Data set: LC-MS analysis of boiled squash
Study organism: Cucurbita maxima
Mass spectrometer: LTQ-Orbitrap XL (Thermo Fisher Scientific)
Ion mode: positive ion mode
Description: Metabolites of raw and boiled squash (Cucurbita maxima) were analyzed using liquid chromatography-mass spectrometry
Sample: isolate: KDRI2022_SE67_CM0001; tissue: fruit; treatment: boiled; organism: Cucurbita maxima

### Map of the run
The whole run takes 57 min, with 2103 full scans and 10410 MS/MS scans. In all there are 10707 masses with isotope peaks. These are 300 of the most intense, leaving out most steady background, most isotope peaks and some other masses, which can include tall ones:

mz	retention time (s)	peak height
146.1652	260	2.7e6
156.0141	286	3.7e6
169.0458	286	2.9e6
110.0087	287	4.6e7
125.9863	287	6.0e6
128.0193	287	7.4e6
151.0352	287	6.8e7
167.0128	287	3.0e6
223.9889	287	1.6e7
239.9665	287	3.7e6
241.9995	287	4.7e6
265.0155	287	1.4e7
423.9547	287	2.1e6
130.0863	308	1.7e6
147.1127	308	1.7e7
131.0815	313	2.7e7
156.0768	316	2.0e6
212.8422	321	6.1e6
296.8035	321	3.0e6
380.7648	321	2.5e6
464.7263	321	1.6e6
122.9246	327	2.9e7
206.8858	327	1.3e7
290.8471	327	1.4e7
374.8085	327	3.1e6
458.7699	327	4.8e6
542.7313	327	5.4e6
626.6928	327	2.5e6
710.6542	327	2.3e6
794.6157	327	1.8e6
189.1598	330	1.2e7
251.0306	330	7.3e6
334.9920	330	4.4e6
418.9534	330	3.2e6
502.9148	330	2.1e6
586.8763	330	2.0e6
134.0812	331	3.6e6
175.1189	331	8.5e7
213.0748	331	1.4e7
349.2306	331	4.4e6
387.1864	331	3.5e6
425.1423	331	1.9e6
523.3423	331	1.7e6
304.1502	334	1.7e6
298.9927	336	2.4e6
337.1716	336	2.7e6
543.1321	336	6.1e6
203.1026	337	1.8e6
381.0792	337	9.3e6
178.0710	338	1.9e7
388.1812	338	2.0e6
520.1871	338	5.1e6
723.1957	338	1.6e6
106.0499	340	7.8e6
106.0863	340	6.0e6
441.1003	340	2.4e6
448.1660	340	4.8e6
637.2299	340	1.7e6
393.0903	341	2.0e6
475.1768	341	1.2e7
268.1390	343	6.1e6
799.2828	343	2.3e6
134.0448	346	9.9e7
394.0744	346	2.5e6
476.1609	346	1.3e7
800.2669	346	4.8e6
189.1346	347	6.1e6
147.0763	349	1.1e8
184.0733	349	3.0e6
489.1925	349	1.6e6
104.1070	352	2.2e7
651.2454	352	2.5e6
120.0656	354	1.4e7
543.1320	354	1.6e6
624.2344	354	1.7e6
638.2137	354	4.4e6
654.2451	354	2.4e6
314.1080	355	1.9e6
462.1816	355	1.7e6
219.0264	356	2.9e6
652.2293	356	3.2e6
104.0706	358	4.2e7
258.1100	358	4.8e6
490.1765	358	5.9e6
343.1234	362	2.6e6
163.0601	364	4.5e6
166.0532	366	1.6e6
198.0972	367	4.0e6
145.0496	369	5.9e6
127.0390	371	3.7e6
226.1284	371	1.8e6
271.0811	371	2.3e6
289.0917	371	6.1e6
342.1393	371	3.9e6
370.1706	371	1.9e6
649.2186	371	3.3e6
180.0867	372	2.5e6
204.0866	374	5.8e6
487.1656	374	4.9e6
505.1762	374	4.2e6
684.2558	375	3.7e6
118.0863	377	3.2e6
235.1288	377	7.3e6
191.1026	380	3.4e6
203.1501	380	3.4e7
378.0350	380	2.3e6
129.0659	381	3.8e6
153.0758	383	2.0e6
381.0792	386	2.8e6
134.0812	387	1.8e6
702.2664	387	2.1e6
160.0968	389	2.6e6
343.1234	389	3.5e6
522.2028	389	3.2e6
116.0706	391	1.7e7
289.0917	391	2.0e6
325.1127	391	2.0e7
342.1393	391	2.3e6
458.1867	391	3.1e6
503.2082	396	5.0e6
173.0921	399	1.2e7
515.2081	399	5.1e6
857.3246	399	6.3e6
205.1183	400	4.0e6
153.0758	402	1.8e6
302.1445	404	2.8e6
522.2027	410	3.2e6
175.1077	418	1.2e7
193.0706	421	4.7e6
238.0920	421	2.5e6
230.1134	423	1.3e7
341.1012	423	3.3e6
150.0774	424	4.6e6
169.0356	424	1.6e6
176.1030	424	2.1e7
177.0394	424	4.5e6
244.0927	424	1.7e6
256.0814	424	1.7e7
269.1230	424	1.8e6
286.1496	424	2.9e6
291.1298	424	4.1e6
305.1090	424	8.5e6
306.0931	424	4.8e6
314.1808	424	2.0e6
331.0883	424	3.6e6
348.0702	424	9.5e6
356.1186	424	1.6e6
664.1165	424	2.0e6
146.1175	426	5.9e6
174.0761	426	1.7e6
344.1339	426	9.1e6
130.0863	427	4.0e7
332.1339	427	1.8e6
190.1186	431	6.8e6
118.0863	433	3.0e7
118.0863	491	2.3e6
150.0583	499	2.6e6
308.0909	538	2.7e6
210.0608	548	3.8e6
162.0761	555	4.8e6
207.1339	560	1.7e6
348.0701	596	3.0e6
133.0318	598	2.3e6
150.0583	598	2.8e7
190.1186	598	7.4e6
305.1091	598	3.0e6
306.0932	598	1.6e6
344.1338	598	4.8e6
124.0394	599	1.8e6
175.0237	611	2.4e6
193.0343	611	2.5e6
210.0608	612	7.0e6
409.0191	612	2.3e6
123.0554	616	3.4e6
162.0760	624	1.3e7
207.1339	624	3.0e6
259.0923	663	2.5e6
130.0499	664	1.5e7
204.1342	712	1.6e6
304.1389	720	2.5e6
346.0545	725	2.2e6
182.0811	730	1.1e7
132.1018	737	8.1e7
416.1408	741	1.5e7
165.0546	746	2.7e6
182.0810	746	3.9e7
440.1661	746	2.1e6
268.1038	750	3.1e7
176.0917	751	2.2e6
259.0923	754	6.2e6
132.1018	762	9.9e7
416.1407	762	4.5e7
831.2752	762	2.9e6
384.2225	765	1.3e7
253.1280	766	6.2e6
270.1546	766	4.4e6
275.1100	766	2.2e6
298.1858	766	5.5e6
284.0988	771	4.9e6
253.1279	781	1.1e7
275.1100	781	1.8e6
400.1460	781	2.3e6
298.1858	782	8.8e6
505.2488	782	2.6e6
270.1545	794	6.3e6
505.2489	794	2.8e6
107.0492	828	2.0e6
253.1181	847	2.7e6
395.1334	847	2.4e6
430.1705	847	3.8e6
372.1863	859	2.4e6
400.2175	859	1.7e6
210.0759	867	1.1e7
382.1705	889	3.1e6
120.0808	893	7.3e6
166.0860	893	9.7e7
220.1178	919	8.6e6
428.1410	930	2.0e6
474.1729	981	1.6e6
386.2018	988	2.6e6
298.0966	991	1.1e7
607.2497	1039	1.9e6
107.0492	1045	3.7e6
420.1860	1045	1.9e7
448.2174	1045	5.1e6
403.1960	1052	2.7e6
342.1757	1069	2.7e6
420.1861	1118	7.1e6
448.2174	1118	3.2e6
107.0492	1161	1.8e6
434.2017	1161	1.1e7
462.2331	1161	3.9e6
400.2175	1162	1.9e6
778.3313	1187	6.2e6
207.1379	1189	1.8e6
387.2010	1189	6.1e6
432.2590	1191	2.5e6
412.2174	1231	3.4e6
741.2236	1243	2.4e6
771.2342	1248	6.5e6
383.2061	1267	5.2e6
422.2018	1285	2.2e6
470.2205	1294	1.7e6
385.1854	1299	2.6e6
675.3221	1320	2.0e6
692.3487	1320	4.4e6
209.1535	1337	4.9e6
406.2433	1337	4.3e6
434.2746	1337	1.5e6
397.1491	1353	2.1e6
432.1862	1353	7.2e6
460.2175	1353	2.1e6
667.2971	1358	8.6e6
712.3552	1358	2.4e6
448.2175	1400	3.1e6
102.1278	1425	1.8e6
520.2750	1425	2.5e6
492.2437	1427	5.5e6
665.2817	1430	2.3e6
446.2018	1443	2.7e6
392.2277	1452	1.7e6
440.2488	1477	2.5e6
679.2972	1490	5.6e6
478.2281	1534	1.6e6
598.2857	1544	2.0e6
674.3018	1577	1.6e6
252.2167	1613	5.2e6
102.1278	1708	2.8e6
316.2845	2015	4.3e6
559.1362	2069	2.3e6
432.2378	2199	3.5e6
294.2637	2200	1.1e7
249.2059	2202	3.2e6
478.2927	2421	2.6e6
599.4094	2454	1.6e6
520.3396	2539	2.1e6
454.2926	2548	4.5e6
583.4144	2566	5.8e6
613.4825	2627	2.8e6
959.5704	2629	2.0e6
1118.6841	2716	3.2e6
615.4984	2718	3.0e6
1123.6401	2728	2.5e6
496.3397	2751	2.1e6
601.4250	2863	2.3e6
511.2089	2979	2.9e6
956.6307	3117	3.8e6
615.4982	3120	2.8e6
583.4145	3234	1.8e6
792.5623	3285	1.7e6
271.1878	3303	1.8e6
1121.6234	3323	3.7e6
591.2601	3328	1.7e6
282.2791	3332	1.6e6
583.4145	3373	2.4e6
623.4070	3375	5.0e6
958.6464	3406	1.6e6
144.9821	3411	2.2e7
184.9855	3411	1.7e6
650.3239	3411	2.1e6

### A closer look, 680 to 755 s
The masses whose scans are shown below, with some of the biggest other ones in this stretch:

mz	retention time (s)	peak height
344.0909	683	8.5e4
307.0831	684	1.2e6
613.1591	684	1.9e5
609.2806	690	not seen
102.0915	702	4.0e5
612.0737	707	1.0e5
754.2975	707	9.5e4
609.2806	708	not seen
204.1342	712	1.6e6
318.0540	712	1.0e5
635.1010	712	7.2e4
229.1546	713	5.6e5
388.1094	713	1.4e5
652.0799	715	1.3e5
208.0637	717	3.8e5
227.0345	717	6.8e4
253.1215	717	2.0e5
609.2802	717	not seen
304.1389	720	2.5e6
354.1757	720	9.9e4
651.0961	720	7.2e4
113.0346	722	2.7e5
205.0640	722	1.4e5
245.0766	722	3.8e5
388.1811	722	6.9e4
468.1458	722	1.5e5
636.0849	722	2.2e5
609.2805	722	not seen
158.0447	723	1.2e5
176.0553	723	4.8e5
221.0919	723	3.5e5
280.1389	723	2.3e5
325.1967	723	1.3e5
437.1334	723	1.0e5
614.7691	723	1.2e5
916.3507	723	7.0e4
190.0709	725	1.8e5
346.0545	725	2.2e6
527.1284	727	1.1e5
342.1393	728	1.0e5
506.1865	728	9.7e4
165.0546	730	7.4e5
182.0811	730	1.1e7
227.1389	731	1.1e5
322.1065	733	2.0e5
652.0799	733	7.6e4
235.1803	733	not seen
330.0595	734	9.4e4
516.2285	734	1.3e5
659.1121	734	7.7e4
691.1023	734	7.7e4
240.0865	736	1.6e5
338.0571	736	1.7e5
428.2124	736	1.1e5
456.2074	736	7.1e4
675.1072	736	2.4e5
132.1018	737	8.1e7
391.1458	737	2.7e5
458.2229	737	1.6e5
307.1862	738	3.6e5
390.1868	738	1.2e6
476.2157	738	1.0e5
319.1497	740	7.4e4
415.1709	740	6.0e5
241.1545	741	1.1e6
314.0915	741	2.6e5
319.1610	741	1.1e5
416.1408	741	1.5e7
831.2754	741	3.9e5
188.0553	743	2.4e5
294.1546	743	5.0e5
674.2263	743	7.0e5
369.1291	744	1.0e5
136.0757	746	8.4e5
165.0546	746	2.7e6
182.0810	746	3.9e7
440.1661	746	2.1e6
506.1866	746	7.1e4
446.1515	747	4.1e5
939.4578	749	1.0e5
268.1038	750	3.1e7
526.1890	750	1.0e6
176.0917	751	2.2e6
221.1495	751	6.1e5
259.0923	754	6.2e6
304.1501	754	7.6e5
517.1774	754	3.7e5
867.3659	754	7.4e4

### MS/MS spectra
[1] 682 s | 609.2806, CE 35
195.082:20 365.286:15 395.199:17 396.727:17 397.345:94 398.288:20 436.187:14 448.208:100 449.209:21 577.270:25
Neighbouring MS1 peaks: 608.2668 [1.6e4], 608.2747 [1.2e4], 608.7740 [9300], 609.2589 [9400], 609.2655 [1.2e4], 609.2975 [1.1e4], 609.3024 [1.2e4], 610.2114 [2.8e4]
Best ion formula, uncertain: C33H41N2O9+. This scan alone may not settle the call.

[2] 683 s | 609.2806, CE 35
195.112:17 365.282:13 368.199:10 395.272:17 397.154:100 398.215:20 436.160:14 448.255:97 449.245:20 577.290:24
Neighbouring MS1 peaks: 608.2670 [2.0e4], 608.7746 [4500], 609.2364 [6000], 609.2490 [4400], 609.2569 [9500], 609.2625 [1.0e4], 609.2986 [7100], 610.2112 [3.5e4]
[M+H]+ of C33H40N2O9; best candidate, uncertain: Reserpine, COC(=O)C1C2CC3c4[nH]c5cc(OC)ccc5c4CCN3CC2CC(OC(=O)c2cc(OC)c(OC)c(OC)c2)C1OC. This scan alone may not settle the call.
Possible structures for C33H40N2O9 [M+H]+ (probability): Reserpine, COC(=O)C1C2CC3c4[nH]c5cc(OC)ccc5c4CCN3CC2CC(OC(=O)c2cc(OC)c(OC)c(OC)c2)C1OC (0.58); Methoserpidine, COC(=O)C1C2CC3c4[nH]c5ccc(OC)cc5c4CCN3CC2CC(OC(=O)c2cc(OC)c(OC)c(OC)c2)C1OC (0.18); none of these (0.24)
Peak formulas, by exact mass: 436.160 = C21H26NO9+; 368.199 = C26H26NO+; 195.112 = C10H15N2O2+

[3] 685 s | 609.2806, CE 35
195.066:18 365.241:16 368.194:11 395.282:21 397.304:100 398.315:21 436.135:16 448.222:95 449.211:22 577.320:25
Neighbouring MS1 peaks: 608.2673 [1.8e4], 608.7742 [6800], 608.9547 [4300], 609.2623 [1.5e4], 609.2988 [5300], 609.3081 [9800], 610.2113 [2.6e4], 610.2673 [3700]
Best ion formula, uncertain: C33H41N2O9+.
Peak formulas, by exact mass: 436.135 = C24H22NO7+; 195.066 = C10H11O4+

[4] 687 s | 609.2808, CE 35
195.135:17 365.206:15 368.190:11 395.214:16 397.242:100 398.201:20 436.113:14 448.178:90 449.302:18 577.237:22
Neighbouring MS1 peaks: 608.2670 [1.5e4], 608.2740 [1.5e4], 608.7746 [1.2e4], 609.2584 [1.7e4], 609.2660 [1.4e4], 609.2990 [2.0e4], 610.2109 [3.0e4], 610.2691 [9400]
Best ion formula, uncertain: C33H41N2O9+. This scan alone may not settle the call.
Peak formulas, by exact mass: 449.302 = C30H41O3+; 448.178 = C26H26NO6+; 368.190 = C15H30NO9+; 365.206 = C19H29N2O5+; 195.135 = C7H19N2O4+

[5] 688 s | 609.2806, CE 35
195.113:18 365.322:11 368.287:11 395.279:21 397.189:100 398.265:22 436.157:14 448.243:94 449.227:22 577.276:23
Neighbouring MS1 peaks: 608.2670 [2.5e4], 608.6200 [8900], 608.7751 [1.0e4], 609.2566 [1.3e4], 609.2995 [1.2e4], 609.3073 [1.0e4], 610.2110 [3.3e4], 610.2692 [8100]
Best ion formula, uncertain: C33H41N2O9+. This scan alone may not settle the call.

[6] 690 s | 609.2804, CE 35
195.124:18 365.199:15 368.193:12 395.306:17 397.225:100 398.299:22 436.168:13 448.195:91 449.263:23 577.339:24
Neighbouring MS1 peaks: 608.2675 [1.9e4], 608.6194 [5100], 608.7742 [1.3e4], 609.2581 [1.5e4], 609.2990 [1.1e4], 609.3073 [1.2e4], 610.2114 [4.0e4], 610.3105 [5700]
Tentatively Reserpine, COC(=O)C1C2CC3c4[nH]c5cc(OC)ccc5c4CCN3CC2CC(OC(=O)c2cc(OC)c(OC)c(OC)c2)C1OC or a related isomer (C33H40N2O9, [M+H]+). Likely class: Corynanthean-type alkaloids. This scan alone may not settle the call.
Possible structures for C33H40N2O9 [M+H]+ (probability): Reserpine, COC(=O)C1C2CC3c4[nH]c5cc(OC)ccc5c4CCN3CC2CC(OC(=O)c2cc(OC)c(OC)c(OC)c2)C1OC (0.28); Methoserpidine, COC(=O)C1C2CC3c4[nH]c5ccc(OC)cc5c4CCN3CC2CC(OC(=O)c2cc(OC)c(OC)c(OC)c2)C1OC (0.10); COC(=O)C1=C(OC)C(OC(=O)c2cc(OC)c(OC)c(OC)c2)CC2CN3CCC4c5ccc(OC)cc5NC4C3CC12 (0.03); none of these (0.59)
Peak formulas, by exact mass: 368.193 = C15H30NO9+; 195.124 = C8H19O5+

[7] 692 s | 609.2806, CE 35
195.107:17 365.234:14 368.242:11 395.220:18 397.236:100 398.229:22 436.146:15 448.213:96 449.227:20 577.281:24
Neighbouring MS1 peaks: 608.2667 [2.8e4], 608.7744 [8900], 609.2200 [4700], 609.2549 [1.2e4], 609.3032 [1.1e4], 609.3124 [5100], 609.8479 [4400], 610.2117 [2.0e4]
Tentatively Reserpine, COC(=O)C1C2CC3c4[nH]c5cc(OC)ccc5c4CCN3CC2CC(OC(=O)c2cc(OC)c(OC)c(OC)c2)C1OC or a related isomer (C33H40N2O9, [M+H]+). This scan alone may not settle the call.
Possible structures for C33H40N2O9 [M+H]+ (probability): Reserpine, COC(=O)C1C2CC3c4[nH]c5cc(OC)ccc5c4CCN3CC2CC(OC(=O)c2cc(OC)c(OC)c(OC)c2)C1OC (0.36); Methoserpidine, COC(=O)C1C2CC3c4[nH]c5ccc(OC)cc5c4CCN3CC2CC(OC(=O)c2cc(OC)c(OC)c(OC)c2)C1OC (0.21); COC(=O)C1=C(OC)C(OC(=O)c2cc(OC)c(OC)c(OC)c2)CC2CN3CCC4c5ccc(OC)cc5NC4C3CC12 (0.03); none of these (0.40)
Peak formulas, by exact mass: 448.213 = C27H30NO5+; 368.242 = C20H34NO5+; 365.234 = C21H33O5+

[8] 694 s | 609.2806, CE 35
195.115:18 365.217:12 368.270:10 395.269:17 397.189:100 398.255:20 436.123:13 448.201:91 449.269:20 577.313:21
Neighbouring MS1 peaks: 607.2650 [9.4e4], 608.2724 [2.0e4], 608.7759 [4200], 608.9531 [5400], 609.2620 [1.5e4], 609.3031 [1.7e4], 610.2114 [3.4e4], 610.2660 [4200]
[M+H]+ of C33H40N2O9; best candidate, uncertain: Reserpine, COC(=O)C1C2CC3c4[nH]c5cc(OC)ccc5c4CCN3CC2CC(OC(=O)c2cc(OC)c(OC)c(OC)c2)C1OC. This scan alone may not settle the call.
Possible structures for C33H40N2O9 [M+H]+ (probability): Reserpine, COC(=O)C1C2CC3c4[nH]c5cc(OC)ccc5c4CCN3CC2CC(OC(=O)c2cc(OC)c(OC)c(OC)c2)C1OC (0.53); Methoserpidine, COC(=O)C1C2CC3c4[nH]c5ccc(OC)cc5c4CCN3CC2CC(OC(=O)c2cc(OC)c(OC)c(OC)c2)C1OC (0.06); none of these (0.41)
Peak formulas, by exact mass: 395.269 = C25H35N2O2+; 365.217 = C17H33O8+; 195.115 = C15H15+

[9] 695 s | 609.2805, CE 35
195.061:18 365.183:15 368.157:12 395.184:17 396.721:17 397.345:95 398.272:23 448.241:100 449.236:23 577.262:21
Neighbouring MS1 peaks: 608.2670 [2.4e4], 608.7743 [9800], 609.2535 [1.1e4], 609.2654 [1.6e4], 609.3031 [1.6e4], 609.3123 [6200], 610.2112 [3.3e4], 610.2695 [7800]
Composition C33H41N2O9+; not identified further. This scan alone may not settle the call.

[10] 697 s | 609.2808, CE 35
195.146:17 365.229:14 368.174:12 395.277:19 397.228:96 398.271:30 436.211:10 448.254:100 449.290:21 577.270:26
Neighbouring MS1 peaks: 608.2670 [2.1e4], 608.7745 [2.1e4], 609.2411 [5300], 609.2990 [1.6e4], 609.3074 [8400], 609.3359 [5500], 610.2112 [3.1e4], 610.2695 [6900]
Best ion formula, uncertain: C33H41N2O9+. This scan alone may not settle the call.

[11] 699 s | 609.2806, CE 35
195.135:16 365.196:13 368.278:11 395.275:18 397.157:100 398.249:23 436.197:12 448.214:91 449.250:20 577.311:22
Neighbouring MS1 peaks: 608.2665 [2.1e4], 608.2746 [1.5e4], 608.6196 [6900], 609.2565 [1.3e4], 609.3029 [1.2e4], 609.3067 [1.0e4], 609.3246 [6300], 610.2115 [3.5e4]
[M+H]+ of C33H40N2O9; best candidate, uncertain: Reserpine, COC(=O)C1C2CC3c4[nH]c5cc(OC)ccc5c4CCN3CC2CC(OC(=O)c2cc(OC)c(OC)c(OC)c2)C1OC. This scan alone may not settle the call.
Possible structures for C33H40N2O9 [M+H]+ (probability): Reserpine, COC(=O)C1C2CC3c4[nH]c5cc(OC)ccc5c4CCN3CC2CC(OC(=O)c2cc(OC)c(OC)c(OC)c2)C1OC (0.51); Methoserpidine, COC(=O)C1C2CC3c4[nH]c5ccc(OC)cc5c4CCN3CC2CC(OC(=O)c2cc(OC)c(OC)c(OC)c2)C1OC (0.13); COC(=O)C1C2CC3c4[nH]c5cc(CO)ccc5c4CCN3CC2CC(OC(=O)c2cc(OC)c(OC)c(OC)c2)C1OC (0.03); none of these (0.33)
Peak formulas, by exact mass: 448.214 = C27H30NO5+; 436.197 = C22H30NO8+; 398.249 = C28H32NO+; 397.157 = C18H25N2O8+; 395.275 = C30H35+; 365.196 = C20H29O6+; 195.135 = C7H19N2O4+

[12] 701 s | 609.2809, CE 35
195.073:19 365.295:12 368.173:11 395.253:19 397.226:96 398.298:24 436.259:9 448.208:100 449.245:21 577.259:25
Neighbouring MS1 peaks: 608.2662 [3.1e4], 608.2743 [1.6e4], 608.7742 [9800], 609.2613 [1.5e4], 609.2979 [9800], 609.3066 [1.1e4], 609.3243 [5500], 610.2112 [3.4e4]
[M+H]+ of C33H40N2O9; best candidate, uncertain: Reserpine, COC(=O)C1C2CC3c4[nH]c5cc(OC)ccc5c4CCN3CC2CC(OC(=O)c2cc(OC)c(OC)c(OC)c2)C1OC. This scan alone may not settle the call.
Possible structures for C33H40N2O9 [M+H]+ (probability): Reserpine, COC(=O)C1C2CC3c4[nH]c5cc(OC)ccc5c4CCN3CC2CC(OC(=O)c2cc(OC)c(OC)c(OC)c2)C1OC (0.51); Methoserpidine, COC(=O)C1C2CC3c4[nH]c5ccc(OC)cc5c4CCN3CC2CC(OC(=O)c2cc(OC)c(OC)c(OC)c2)C1OC (0.13); COC(=O)C1C2CC3c4[nH]c5cc(CO)ccc5c4CCN3CC2CC(OC(=O)c2cc(OC)c(OC)c(OC)c2)C1OC (0.03); none of these (0.33)
Peak formulas, by exact mass: 577.259 = C32H37N2O8+ (loss of CH4O); 395.253 = C21H35N2O5+; 368.173 = C18H26NO7+; 365.295 = C25H37N2+

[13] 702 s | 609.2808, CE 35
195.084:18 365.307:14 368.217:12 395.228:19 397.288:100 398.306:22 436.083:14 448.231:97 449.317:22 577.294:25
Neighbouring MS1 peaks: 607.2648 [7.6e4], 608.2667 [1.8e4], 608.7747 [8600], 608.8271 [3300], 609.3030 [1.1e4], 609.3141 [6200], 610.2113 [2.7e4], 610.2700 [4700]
Tentatively Reserpine, COC(=O)C1C2CC3c4[nH]c5cc(OC)ccc5c4CCN3CC2CC(OC(=O)c2cc(OC)c(OC)c(OC)c2)C1OC or a related isomer (C33H40N2O9, [M+H]+). This scan alone may not settle the call.
Possible structures for C33H40N2O9 [M+H]+ (probability): Reserpine, COC(=O)C1C2CC3c4[nH]c5cc(OC)ccc5c4CCN3CC2CC(OC(=O)c2cc(OC)c(OC)c(OC)c2)C1OC (0.36); Methoserpidine, COC(=O)C1C2CC3c4[nH]c5ccc(OC)cc5c4CCN3CC2CC(OC(=O)c2cc(OC)c(OC)c(OC)c2)C1OC (0.15); none of these (0.49)

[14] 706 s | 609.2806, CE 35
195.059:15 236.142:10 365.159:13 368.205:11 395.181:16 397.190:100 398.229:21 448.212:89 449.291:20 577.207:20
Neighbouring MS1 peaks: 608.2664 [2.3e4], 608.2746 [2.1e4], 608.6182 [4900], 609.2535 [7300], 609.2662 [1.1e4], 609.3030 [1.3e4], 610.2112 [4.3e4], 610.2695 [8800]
[M+H]+ of C33H40N2O9; best candidate, uncertain: Reserpine, COC(=O)C1C2CC3c4[nH]c5cc(OC)ccc5c4CCN3CC2CC(OC(=O)c2cc(OC)c(OC)c(OC)c2)C1OC. This scan alone may not settle the call.
Possible structures for C33H40N2O9 [M+H]+ (probability): Reserpine, COC(=O)C1C2CC3c4[nH]c5cc(OC)ccc5c4CCN3CC2CC(OC(=O)c2cc(OC)c(OC)c(OC)c2)C1OC (0.52); Methoserpidine, COC(=O)C1C2CC3c4[nH]c5ccc(OC)cc5c4CCN3CC2CC(OC(=O)c2cc(OC)c(OC)c(OC)c2)C1OC (0.13); COC(=O)C1C2CC3c4[nH]c5cc(CO)ccc5c4CCN3CC2CC(OC(=O)c2cc(OC)c(OC)c(OC)c2)C1OC (0.03); none of these (0.32)
Peak formulas, by exact mass: 448.212 = C27H30NO5+; 397.190 = C26H25N2O2+; 395.181 = C19H27N2O7+; 368.205 = C19H30NO6+; 236.142 = C17H18N+; 195.059 = C5H11N2O6+

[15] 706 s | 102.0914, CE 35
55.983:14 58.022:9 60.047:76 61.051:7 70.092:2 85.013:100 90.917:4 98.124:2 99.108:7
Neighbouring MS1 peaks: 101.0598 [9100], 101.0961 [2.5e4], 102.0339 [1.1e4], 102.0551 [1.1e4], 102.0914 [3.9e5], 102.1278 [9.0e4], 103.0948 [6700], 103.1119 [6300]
Best ion formula, uncertain: C5H12NO+. Some main peaks are unassigned, so the spectrum may be mixed.

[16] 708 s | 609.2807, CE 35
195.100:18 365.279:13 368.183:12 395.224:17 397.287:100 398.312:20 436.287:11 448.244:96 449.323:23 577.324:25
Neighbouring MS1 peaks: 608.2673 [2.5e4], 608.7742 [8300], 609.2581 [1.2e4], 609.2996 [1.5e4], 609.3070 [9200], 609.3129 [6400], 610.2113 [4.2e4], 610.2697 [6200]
[M+H]+ of C33H40N2O9; best candidate, uncertain: Reserpine, COC(=O)C1C2CC3c4[nH]c5cc(OC)ccc5c4CCN3CC2CC(OC(=O)c2cc(OC)c(OC)c(OC)c2)C1OC. This scan alone may not settle the call.
Possible structures for C33H40N2O9 [M+H]+ (probability): Reserpine, COC(=O)C1C2CC3c4[nH]c5cc(OC)ccc5c4CCN3CC2CC(OC(=O)c2cc(OC)c(OC)c(OC)c2)C1OC (0.52); Methoserpidine, COC(=O)C1C2CC3c4[nH]c5ccc(OC)cc5c4CCN3CC2CC(OC(=O)c2cc(OC)c(OC)c(OC)c2)C1OC (0.11); none of these (0.37)
Peak formulas, by exact mass: 436.287 = C28H38NO3+; 195.100 = C11H15O3+

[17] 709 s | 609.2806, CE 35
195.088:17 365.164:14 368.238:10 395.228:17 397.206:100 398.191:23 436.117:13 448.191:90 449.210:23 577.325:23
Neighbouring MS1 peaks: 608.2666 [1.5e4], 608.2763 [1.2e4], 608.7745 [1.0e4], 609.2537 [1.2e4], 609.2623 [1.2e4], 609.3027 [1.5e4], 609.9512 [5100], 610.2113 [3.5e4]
[M+H]+ of C33H40N2O9; best candidate, uncertain: Reserpine, COC(=O)C1C2CC3c4[nH]c5cc(OC)ccc5c4CCN3CC2CC(OC(=O)c2cc(OC)c(OC)c(OC)c2)C1OC.
Possible structures for C33H40N2O9 [M+H]+ (probability): Reserpine, COC(=O)C1C2CC3c4[nH]c5cc(OC)ccc5c4CCN3CC2CC(OC(=O)c2cc(OC)c(OC)c(OC)c2)C1OC (0.56); Methoserpidine, COC(=O)C1C2CC3c4[nH]c5ccc(OC)cc5c4CCN3CC2CC(OC(=O)c2cc(OC)c(OC)c(OC)c2)C1OC (0.17); none of these (0.27)
Peak formulas, by exact mass: 448.191 = C30H26NO3+; 398.191 = C30H24N+; 368.238 = C27H30N+; 195.088 = C7H15O6+

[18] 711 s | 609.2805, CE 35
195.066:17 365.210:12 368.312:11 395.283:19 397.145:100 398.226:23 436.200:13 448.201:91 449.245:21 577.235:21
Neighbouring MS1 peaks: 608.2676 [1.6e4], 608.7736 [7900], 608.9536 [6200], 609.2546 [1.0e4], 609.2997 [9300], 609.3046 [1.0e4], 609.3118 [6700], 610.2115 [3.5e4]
Best ion formula, uncertain: C33H41N2O9+.
Peak formulas, by exact mass: 195.066 = C10H11O4+

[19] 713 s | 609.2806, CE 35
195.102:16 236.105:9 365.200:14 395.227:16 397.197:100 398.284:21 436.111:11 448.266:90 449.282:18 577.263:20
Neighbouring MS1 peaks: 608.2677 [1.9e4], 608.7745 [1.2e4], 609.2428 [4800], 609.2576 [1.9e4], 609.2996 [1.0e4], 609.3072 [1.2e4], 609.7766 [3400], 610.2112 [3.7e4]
[M+H]+ of C33H40N2O9; best candidate, uncertain: Reserpine, COC(=O)C1C2CC3c4[nH]c5cc(OC)ccc5c4CCN3CC2CC(OC(=O)c2cc(OC)c(OC)c(OC)c2)C1OC. This scan alone may not settle the call.
Possible structures for C33H40N2O9 [M+H]+ (probability): Reserpine, COC(=O)C1C2CC3c4[nH]c5cc(OC)ccc5c4CCN3CC2CC(OC(=O)c2cc(OC)c(OC)c(OC)c2)C1OC (0.52); Methoserpidine, COC(=O)C1C2CC3c4[nH]c5ccc(OC)cc5c4CCN3CC2CC(OC(=O)c2cc(OC)c(OC)c(OC)c2)C1OC (0.12); none of these (0.36)
Peak formulas, by exact mass: 449.282 = C28H37N2O3+; 398.284 = C29H36N+; 365.200 = C26H25N2+; 195.102 = C11H15O3+

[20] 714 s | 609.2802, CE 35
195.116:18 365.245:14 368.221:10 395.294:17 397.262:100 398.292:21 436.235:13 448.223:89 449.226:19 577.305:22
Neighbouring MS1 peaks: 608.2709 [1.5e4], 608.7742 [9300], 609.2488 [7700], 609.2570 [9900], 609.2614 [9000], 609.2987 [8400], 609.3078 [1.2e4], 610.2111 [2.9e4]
[M+H]+ of C33H40N2O9; probably Reserpine, COC(=O)C1C2CC3c4[nH]c5cc(OC)ccc5c4CCN3CC2CC(OC(=O)c2cc(OC)c(OC)c(OC)c2)C1OC or a near isomer. This scan alone may not settle the call.
Possible structures for C33H40N2O9 [M+H]+ (probability): Reserpine, COC(=O)C1C2CC3c4[nH]c5cc(OC)ccc5c4CCN3CC2CC(OC(=O)c2cc(OC)c(OC)c(OC)c2)C1OC (0.32); Methoserpidine, COC(=O)C1C2CC3c4[nH]c5ccc(OC)cc5c4CCN3CC2CC(OC(=O)c2cc(OC)c(OC)c(OC)c2)C1OC (0.16); none of these (0.52)
Peak formulas, by exact mass: 436.235 = C23H34NO7+; 368.221 = C23H30NO3+; 195.116 = C15H15+

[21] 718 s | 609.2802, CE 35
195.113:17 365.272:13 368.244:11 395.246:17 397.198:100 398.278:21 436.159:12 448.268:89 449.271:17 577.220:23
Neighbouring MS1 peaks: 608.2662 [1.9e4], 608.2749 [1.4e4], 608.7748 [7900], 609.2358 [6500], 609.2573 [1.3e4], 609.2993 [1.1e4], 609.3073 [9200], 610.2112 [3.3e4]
[M+H]+ of C33H40N2O9; best candidate, uncertain: Reserpine, COC(=O)C1C2CC3c4[nH]c5cc(OC)ccc5c4CCN3CC2CC(OC(=O)c2cc(OC)c(OC)c(OC)c2)C1OC. This scan alone may not settle the call.
Possible structures for C33H40N2O9 [M+H]+ (probability): Reserpine, COC(=O)C1C2CC3c4[nH]c5cc(OC)ccc5c4CCN3CC2CC(OC(=O)c2cc(OC)c(OC)c(OC)c2)C1OC (0.58); Methoserpidine, COC(=O)C1C2CC3c4[nH]c5ccc(OC)cc5c4CCN3CC2CC(OC(=O)c2cc(OC)c(OC)c(OC)c2)C1OC (0.07); none of these (0.35)
Peak formulas, by exact mass: 436.159 = C21H26NO9+; 368.244 = C20H34NO5+; 195.113 = C10H15N2O2+

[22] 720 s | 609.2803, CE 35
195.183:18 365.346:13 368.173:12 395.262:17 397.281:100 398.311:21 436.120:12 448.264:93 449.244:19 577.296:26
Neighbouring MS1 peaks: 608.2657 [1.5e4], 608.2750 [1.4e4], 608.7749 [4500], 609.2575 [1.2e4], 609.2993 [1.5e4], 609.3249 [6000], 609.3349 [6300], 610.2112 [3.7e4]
Composition C33H41N2O9+; not identified further. This scan alone may not settle the call.

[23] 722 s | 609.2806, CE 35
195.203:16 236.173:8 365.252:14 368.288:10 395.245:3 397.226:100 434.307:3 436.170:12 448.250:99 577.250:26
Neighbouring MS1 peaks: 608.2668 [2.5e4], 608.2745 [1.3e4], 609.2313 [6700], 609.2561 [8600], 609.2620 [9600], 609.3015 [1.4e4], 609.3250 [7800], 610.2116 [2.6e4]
[M+H]+ of C33H40N2O9; best candidate, uncertain: Reserpine, COC(=O)C1C2CC3c4[nH]c5cc(OC)ccc5c4CCN3CC2CC(OC(=O)c2cc(OC)c(OC)c(OC)c2)C1OC. This scan alone may not settle the call.
Possible structures for C33H40N2O9 [M+H]+ (probability): Reserpine, COC(=O)C1C2CC3c4[nH]c5cc(OC)ccc5c4CCN3CC2CC(OC(=O)c2cc(OC)c(OC)c(OC)c2)C1OC (0.65); Methoserpidine, COC(=O)C1C2CC3c4[nH]c5ccc(OC)cc5c4CCN3CC2CC(OC(=O)c2cc(OC)c(OC)c(OC)c2)C1OC (0.16); COC(=O)C1C(OC)C(OC(=O)c2cc(OC)c(OC)c(OC)c2)CC2CCN3CCc4c([nH]c5cc(OC)ccc45)C3C21 (0.05); none of these (0.14)
Peak formulas, by exact mass: 577.250 = C32H37N2O8+ (loss of CH4O)

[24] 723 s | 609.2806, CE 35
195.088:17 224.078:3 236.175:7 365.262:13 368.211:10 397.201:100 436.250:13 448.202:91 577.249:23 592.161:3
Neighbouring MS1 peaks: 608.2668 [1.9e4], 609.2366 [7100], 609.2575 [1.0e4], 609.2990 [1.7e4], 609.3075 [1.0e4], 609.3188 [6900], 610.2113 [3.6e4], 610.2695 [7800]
Likely Reserpine, COC(=O)C1C2CC3c4[nH]c5cc(OC)ccc5c4CCN3CC2CC(OC(=O)c2cc(OC)c(OC)c(OC)c2)C1OC (C33H40N2O9, [M+H]+). This scan alone may not settle the call.
Possible structures for C33H40N2O9 [M+H]+ (probability): Reserpine, COC(=O)C1C2CC3c4[nH]c5cc(OC)ccc5c4CCN3CC2CC(OC(=O)c2cc(OC)c(OC)c(OC)c2)C1OC (0.77); none of these (0.23)
Peak formulas, by exact mass: 436.250 = C27H34NO4+; 397.201 = C24H29O5+

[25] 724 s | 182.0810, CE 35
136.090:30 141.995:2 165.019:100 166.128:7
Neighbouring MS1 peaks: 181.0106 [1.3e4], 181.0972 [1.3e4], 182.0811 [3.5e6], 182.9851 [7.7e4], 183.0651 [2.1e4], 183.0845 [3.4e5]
Best ion formula, uncertain: C9H12NO3+. This scan alone may not settle the call. Some main peaks are unassigned, so the spectrum may be mixed.

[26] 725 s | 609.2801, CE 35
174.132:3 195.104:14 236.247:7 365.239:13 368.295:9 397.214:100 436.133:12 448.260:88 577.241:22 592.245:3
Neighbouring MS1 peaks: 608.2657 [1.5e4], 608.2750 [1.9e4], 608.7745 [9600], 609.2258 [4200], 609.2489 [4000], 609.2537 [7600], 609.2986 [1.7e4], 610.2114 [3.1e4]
Tentatively Reserpine, COC(=O)C1C2CC3c4[nH]c5cc(OC)ccc5c4CCN3CC2CC(OC(=O)c2cc(OC)c(OC)c(OC)c2)C1OC or a related isomer (C33H40N2O9, [M+H]+). Likely class: Corynanthean-type alkaloids.
Possible structures for C33H40N2O9 [M+H]+ (probability): Reserpine, COC(=O)C1C2CC3c4[nH]c5cc(OC)ccc5c4CCN3CC2CC(OC(=O)c2cc(OC)c(OC)c(OC)c2)C1OC (0.44); Methoserpidine, COC(=O)C1C2CC3c4[nH]c5ccc(OC)cc5c4CCN3CC2CC(OC(=O)c2cc(OC)c(OC)c(OC)c2)C1OC (0.09); none of these (0.47)

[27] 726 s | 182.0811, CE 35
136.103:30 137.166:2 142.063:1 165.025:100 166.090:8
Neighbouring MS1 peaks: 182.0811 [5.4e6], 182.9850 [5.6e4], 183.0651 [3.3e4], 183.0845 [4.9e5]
Best ion formula, uncertain: C9H12NO3+. This scan alone may not settle the call. Some main peaks are unassigned, so the spectrum may be mixed.

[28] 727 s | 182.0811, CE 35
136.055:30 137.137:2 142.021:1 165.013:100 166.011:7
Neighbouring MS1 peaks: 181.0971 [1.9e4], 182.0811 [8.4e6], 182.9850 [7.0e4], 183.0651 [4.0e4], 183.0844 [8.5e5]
Best ion formula, uncertain: C9H12NO3+. This scan alone may not settle the call. Some main peaks are unassigned, so the spectrum may be mixed.

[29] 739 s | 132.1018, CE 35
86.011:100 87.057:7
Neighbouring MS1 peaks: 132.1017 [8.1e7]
Composition C6H14NO2+; not identified further. Some main peaks are unassigned, so the spectrum may be mixed.

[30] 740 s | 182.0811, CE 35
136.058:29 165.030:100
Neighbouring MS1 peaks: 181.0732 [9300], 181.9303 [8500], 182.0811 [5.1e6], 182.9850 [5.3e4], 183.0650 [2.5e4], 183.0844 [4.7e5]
Best ion formula, uncertain: C9H12NO3+. This scan alone may not settle the call. Some main peaks are unassigned, so the spectrum may be mixed.

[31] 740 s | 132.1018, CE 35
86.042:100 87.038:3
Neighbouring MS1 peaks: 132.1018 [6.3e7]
Best ion formula, uncertain: C6H14NO2+. Some main peaks are unassigned, so the spectrum may be mixed.

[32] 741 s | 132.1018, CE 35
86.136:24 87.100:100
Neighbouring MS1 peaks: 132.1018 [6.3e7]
Composition C6H14NO2+; not identified further. This scan alone may not settle the call. Some main peaks are unassigned, so the spectrum may be mixed.

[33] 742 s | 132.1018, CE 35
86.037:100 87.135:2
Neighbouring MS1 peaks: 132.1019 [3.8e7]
Composition C6H14NO2+; not identified further. This scan alone may not settle the call.

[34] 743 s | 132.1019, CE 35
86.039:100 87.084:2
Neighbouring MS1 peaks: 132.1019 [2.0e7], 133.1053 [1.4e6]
Composition C6H14NO2+; not identified further. This scan alone may not settle the call. Some main peaks are unassigned, so the spectrum may be mixed.

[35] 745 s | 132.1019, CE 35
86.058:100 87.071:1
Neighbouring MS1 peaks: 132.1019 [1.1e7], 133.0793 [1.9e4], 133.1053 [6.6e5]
Composition C6H14NO2+; not identified further. Some main peaks are unassigned, so the spectrum may be mixed.

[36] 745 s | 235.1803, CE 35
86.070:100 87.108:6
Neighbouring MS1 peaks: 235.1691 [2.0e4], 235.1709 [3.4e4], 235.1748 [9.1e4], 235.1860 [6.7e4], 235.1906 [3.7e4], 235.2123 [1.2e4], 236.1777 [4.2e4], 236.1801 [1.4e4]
Best ion formula, uncertain: C14H23N2O+. Some main peaks are unassigned, so the spectrum may be mixed.

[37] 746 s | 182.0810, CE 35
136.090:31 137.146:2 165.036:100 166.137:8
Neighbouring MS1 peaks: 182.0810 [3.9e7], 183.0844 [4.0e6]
Best ion formula, uncertain: C9H12NO3+. This scan alone may not settle the call. Some main peaks are unassigned, so the spectrum may be mixed.

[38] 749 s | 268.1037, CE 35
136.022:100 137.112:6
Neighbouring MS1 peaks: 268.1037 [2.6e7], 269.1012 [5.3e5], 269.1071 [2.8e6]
Likely Adenosine, Nc1ncnc2c1ncn2C1OC(CO)C(O)C1O (C10H13N5O4, [M+H]+). This scan alone may not settle the call.
Possible structures for C10H13N5O4 [M+H]+ (probability): Adenosine, Nc1ncnc2c1ncn2C1OC(CO)C(O)C1O (0.76); none of these (0.24)

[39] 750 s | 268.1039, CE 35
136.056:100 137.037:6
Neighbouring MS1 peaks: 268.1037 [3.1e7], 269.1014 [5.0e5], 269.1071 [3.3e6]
Composition C10H14N5O4+; not identified further. This scan alone may not settle the call. Some main peaks are unassigned, so the spectrum may be mixed.

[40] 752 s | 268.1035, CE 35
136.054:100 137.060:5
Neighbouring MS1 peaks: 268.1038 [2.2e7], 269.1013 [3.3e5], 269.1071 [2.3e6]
Composition C10H14N5O4+; not identified further. This scan alone may not settle the call. Some main peaks are unassigned, so the spectrum may be mixed.

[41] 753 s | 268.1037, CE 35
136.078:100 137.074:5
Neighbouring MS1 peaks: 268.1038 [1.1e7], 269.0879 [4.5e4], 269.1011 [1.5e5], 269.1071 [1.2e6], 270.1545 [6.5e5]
Composition C10H14N5O4+; not identified further. This scan alone may not settle the call. Some main peaks are unassigned, so the spectrum may be mixed.

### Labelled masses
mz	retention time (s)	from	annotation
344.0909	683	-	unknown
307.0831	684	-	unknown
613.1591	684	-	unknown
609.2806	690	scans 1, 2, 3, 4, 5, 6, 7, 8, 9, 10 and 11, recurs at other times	tentatively Reserpine, C33H40N2O9 [M+H]+, often an added standard (not in the survey scan, so doubtful) (perhaps background, or a peak's tail)
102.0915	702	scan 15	tentatively C5H12NO+ (the spectrum may be mixed)
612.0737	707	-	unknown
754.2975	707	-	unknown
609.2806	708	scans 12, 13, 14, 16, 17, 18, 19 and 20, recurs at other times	likely Reserpine or an isomer, C33H40N2O9 [M+H]+, often an added standard (not in the survey scan, so doubtful) (perhaps background, or a peak's tail)
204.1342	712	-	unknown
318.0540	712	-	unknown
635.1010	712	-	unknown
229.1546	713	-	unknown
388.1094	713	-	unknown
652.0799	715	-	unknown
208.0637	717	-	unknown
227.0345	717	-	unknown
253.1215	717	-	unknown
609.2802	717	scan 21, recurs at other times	tentatively Reserpine, C33H40N2O9 [M+H]+, often an added standard (not in the survey scan, so doubtful) (perhaps background, or a peak's tail)
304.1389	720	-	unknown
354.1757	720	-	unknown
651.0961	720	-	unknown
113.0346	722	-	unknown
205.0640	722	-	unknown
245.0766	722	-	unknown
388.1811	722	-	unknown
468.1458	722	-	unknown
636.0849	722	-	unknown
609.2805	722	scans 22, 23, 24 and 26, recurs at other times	likely Reserpine, C33H40N2O9 [M+H]+, often an added standard (not in the survey scan, so doubtful) (perhaps background, or a peak's tail)
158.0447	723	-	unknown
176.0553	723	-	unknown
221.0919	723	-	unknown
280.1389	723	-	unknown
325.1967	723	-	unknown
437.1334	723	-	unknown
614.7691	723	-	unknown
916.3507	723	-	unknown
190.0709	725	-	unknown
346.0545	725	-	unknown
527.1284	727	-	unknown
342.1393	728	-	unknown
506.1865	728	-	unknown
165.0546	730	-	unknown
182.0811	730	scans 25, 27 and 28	tentatively C9H12NO3+ (the spectrum may be mixed)
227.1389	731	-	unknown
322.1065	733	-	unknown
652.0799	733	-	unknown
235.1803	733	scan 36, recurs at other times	tentatively C14H23N2O+ (the spectrum may be mixed) (not in the survey scan, so doubtful) (perhaps background, or a peak's tail)
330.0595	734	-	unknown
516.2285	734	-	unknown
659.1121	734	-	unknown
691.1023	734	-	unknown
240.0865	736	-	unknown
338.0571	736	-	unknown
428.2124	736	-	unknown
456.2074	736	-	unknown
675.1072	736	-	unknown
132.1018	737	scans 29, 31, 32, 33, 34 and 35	probably C6H14NO2+ (the spectrum may be mixed)
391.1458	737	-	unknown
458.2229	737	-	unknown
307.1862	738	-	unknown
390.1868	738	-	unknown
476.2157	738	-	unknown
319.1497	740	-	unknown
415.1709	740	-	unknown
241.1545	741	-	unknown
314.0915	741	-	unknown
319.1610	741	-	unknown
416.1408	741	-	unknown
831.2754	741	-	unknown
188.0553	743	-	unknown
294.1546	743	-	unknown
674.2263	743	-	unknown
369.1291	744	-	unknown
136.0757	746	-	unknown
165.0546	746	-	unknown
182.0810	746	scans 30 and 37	tentatively C9H12NO3+ (the spectrum may be mixed)
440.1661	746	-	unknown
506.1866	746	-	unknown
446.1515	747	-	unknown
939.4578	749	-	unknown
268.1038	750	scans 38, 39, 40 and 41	likely Adenosine, C10H13N5O4 [M+H]+
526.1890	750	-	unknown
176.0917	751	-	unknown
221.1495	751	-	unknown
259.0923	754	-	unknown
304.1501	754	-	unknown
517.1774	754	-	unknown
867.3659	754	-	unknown